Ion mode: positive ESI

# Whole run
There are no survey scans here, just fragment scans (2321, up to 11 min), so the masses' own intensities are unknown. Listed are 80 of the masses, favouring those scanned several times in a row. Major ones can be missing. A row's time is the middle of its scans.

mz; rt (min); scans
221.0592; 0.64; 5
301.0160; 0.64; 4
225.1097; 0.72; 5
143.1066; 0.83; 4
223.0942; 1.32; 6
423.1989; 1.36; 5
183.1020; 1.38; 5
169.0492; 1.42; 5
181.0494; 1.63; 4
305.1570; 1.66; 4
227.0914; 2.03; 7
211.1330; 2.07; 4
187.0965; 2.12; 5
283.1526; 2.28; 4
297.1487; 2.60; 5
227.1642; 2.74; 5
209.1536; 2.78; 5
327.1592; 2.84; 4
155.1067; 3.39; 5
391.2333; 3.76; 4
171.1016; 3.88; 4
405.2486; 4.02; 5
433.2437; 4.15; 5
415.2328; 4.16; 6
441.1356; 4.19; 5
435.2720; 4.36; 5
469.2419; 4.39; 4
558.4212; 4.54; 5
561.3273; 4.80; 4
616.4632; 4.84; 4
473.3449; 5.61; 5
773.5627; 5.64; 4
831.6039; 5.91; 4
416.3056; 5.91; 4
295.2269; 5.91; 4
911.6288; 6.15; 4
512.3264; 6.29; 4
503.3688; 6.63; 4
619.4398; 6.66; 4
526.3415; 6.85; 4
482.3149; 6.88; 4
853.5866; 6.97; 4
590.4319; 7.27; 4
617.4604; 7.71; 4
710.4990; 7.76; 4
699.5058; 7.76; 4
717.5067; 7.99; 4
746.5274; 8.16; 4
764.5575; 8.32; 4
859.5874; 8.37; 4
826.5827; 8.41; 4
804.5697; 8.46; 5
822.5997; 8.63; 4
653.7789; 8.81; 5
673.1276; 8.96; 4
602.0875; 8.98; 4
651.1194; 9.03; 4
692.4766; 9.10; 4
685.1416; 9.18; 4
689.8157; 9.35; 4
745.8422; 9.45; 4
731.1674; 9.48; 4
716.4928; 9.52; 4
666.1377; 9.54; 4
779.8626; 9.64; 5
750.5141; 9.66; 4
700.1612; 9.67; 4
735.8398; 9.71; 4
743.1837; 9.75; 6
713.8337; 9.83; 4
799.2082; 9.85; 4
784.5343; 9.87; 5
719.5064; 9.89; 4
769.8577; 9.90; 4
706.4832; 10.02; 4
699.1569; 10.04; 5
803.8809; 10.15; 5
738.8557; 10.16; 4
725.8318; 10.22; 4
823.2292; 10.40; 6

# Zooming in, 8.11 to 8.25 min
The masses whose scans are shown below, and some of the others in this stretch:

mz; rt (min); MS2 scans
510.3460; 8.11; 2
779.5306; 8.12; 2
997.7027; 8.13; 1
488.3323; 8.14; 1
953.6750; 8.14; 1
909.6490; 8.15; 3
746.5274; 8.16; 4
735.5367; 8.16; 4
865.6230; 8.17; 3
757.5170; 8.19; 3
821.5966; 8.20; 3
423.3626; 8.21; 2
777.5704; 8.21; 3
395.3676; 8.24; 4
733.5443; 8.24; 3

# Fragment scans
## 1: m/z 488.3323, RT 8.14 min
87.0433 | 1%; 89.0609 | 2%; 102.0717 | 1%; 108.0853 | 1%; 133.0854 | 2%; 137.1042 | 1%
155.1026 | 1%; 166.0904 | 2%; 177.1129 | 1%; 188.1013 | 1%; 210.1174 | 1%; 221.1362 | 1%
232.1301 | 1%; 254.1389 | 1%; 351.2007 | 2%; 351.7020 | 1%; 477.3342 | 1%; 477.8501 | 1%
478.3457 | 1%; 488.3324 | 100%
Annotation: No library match. Formula: undetermined. By mass alone: 133.0854 C6H13O3+, 87.0433 C4H7O2+.

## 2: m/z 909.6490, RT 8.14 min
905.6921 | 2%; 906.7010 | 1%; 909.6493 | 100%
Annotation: Best ion formula, uncertain: C46H94NaO15+. Another ion of the same compound would help confirm this.

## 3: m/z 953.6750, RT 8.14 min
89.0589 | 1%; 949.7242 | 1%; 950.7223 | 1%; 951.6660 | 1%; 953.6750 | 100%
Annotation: Composition C48H98NaO16+; not identified further. Another ion of the same compound would help confirm this.

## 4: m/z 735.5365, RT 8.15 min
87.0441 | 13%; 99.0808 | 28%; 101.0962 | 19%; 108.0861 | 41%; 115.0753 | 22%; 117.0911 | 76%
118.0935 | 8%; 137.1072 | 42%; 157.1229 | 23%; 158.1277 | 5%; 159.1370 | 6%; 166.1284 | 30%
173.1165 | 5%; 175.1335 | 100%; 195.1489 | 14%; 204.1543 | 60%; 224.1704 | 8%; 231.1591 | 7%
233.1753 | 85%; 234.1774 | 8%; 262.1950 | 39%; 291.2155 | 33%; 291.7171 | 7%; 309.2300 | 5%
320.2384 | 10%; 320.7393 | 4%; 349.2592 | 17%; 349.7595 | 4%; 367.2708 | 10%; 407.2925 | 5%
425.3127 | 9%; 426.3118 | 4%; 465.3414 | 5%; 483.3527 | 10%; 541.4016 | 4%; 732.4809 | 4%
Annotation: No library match. Formula: undetermined. By mass alone: 137.1072 C8H13N2+, 117.0911 C6H13O2+, 115.0753 C6H11O2+, 101.0962 C6H13O+, 99.0808 C6H11O+, 87.0441 C4H7O2+.

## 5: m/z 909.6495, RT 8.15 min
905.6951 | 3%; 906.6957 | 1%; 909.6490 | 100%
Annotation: Best ion formula, uncertain: C46H94NaO15+. Another ion of the same compound would help confirm this.

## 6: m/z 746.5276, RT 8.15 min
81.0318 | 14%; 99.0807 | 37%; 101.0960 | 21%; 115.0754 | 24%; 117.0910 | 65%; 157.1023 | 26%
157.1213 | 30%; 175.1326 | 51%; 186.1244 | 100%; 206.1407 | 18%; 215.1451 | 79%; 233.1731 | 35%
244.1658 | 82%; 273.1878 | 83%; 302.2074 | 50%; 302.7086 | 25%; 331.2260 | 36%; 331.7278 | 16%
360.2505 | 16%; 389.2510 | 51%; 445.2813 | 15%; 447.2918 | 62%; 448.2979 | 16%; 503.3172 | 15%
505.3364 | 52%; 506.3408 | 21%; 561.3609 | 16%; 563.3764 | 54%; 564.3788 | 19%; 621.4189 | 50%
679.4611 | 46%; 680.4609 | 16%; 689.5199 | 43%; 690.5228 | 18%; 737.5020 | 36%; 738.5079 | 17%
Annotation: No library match. Formula: undetermined. By mass alone: 117.0910 C6H13O2+, 115.0754 C6H11O2+, 101.0960 C6H13O+, 99.0807 C6H11O+.

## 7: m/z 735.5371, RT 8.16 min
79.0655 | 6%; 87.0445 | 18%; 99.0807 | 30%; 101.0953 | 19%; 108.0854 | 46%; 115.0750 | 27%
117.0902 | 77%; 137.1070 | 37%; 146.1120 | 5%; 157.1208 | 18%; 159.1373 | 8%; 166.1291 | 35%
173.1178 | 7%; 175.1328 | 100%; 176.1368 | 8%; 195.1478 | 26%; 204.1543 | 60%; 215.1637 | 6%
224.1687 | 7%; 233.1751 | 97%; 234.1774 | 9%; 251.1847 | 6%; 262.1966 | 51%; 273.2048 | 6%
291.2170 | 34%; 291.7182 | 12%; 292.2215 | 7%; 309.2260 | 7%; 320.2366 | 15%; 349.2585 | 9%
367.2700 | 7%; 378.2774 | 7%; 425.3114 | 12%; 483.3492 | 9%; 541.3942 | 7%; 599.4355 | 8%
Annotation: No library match. Formula: undetermined. By mass alone: 137.1070 C8H13N2+, 115.0750 C6H11O2+, 99.0807 C6H11O+, 87.0445 C4H7O2+.

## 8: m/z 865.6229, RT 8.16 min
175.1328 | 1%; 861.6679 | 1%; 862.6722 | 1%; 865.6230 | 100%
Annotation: Best ion formula, uncertain: C44H90NaO14+. Another ion of the same compound would help confirm this.

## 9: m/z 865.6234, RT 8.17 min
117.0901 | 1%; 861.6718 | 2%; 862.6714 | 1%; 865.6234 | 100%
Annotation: Best ion formula, uncertain: C44H90NaO14+. Another ion of the same compound would help confirm this.

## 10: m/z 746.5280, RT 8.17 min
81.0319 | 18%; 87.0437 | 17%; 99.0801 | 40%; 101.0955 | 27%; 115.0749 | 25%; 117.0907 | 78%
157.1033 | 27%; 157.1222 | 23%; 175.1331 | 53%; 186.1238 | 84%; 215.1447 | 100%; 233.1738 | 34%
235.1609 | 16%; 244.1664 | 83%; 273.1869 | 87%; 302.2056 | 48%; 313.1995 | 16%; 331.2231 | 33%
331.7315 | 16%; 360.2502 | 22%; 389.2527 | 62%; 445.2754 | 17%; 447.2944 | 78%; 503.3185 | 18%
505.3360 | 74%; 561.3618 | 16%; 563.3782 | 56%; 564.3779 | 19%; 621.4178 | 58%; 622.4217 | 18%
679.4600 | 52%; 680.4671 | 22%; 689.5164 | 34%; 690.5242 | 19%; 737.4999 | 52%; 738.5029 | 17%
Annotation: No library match. Formula: undetermined. By mass alone: 157.1222 C9H17O2+, 117.0907 C6H13O2+, 115.0749 C6H11O2+, 99.0801 C6H11O+, 87.0437 C4H7O2+.

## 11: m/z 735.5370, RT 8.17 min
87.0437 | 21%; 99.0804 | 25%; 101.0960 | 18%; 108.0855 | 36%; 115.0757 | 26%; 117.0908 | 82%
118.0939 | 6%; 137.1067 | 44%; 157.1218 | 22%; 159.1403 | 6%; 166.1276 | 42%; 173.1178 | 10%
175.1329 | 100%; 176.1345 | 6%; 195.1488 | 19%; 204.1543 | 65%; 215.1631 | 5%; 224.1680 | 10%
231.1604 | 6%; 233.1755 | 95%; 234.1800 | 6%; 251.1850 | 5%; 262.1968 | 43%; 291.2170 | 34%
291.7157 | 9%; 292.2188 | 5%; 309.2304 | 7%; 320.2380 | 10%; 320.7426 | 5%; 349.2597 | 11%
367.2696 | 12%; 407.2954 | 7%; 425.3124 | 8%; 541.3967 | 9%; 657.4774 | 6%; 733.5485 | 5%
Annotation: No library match. Formula: undetermined. By mass alone: 137.1067 C8H13N2+, 117.0908 C6H13O2+, 115.0757 C6H11O2+, 101.0960 C6H13O+, 99.0804 C6H11O+, 87.0437 C4H7O2+.

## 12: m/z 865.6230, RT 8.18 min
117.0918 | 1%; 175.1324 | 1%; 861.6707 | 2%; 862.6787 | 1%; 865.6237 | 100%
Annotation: Best ion formula, uncertain: C44H90NaO14+. Another ion of the same compound would help confirm this.

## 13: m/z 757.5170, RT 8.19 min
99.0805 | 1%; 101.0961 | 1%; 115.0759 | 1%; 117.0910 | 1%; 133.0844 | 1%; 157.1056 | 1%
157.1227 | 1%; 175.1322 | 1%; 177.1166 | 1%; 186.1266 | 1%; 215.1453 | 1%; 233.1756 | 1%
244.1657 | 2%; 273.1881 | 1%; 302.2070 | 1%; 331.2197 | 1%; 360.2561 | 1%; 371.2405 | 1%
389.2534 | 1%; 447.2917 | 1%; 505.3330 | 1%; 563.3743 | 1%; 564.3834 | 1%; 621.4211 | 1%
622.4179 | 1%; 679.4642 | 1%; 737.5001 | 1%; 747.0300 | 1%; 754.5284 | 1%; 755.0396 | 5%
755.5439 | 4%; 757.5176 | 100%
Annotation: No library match. Formula: undetermined. By mass alone: 157.1227 C9H17O2+, 117.0910 C6H13O2+, 101.0961 C6H13O+, 99.0805 C6H11O+.

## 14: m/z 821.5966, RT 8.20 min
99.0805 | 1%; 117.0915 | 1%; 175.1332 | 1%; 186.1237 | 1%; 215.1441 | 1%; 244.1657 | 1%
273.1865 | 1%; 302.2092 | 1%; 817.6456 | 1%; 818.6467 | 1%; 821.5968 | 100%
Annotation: Best ion formula, uncertain: C42H86NaO13+. Another ion of the same compound would help confirm this.

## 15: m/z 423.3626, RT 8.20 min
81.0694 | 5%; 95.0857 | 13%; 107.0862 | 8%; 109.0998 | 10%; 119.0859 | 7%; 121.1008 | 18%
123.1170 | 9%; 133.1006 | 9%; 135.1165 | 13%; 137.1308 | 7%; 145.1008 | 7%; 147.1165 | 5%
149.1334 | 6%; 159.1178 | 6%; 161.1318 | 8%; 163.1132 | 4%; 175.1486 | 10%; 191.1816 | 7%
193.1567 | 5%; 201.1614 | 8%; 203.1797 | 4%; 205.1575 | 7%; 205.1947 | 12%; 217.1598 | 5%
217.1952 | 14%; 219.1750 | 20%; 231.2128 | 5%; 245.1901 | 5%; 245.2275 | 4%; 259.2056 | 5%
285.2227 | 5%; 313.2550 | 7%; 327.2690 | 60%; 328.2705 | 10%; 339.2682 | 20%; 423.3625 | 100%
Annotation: Likely formula C30H46O ([M+H]+, ion C30H47O+). Confidence 0.84.
Peak formulas, by exact mass: m/z 423.3625 precursor; m/z 339.2682 C24H35O+ loss of C6H12; m/z 327.2690 C23H35O+ loss of C7H12; m/z 259.2056 C18H27O+; m/z 245.1901 C17H25O+; m/z 219.1750 C15H23O+; m/z 217.1952 C16H25+; m/z 205.1947 C15H25+; m/z 203.1797 C15H23+; m/z 175.1486 C13H19+; m/z 161.1318 C12H17+; m/z 147.1165 C11H15+; m/z 145.1008 C11H13+; m/z 135.1165 C10H15+; m/z 133.1006 C10H13+; m/z 123.1170 C9H15+; m/z 121.1008 C9H13+; m/z 119.0859 C9H11+; m/z 107.0862 C8H11+; m/z 95.0857 C7H11+; m/z 81.0694 C6H9+

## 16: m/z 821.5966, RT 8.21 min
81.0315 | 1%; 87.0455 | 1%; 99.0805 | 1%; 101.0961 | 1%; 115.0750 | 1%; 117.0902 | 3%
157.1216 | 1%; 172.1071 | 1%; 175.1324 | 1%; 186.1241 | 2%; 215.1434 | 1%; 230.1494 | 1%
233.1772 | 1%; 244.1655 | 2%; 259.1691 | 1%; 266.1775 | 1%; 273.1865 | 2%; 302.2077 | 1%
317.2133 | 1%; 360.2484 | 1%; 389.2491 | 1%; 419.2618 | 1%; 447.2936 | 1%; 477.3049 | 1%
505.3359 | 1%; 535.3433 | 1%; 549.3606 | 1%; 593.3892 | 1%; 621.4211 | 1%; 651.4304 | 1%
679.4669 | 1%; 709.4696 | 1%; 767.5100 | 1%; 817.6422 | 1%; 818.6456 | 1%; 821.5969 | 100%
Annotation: Best ion formula, uncertain: C42H86NaO13+. Another ion of the same compound would help confirm this. Confidence 0.75.
Peak formulas, by exact mass: m/z 821.5969 precursor; m/z 709.4696 C34H70NaO13+; m/z 651.4304 C31H64NaO12+; m/z 549.3606 C26H54NaO10+; m/z 535.3433 C25H52NaO10+; m/z 505.3359 C24H50NaO9+; m/z 389.2491 C18H38NaO7+; m/z 259.1691 C17H23O2+; m/z 215.1434 C15H19O+; m/z 175.1324 C9H19O3+; m/z 157.1216 C9H17O2+; m/z 117.0902 C6H13O2+; m/z 115.0750 C6H11O2+; m/z 101.0961 C6H13O+; m/z 99.0805 C6H11O+; m/z 81.0315 C3H6NaO+

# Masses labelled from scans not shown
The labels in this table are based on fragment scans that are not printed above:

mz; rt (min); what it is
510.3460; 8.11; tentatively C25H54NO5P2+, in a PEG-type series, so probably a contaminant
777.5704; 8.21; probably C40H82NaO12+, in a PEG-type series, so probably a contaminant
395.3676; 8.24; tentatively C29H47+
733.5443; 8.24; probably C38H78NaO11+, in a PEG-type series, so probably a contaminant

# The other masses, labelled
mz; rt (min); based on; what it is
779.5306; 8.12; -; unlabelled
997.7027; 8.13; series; probably an ethoxylated polymer, one of a series with steps of C2H4O
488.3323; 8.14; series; probably an ethoxylated polymer, one of a series with steps of C2H4O
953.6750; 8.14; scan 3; probably C48H98NaO16+, in a PEG-type series, so probably a contaminant
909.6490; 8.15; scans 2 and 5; tentatively C46H94NaO15+, in a PEG-type series, so probably a contaminant
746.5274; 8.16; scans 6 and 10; unlabelled
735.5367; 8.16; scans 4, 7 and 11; unlabelled
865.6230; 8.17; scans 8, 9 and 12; tentatively C44H90NaO14+, in a PEG-type series, so probably a contaminant
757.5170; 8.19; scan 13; unlabelled
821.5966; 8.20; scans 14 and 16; tentatively C42H86NaO13+, in a PEG-type series, so probably a contaminant
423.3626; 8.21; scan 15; probably C30H46O [M+H]+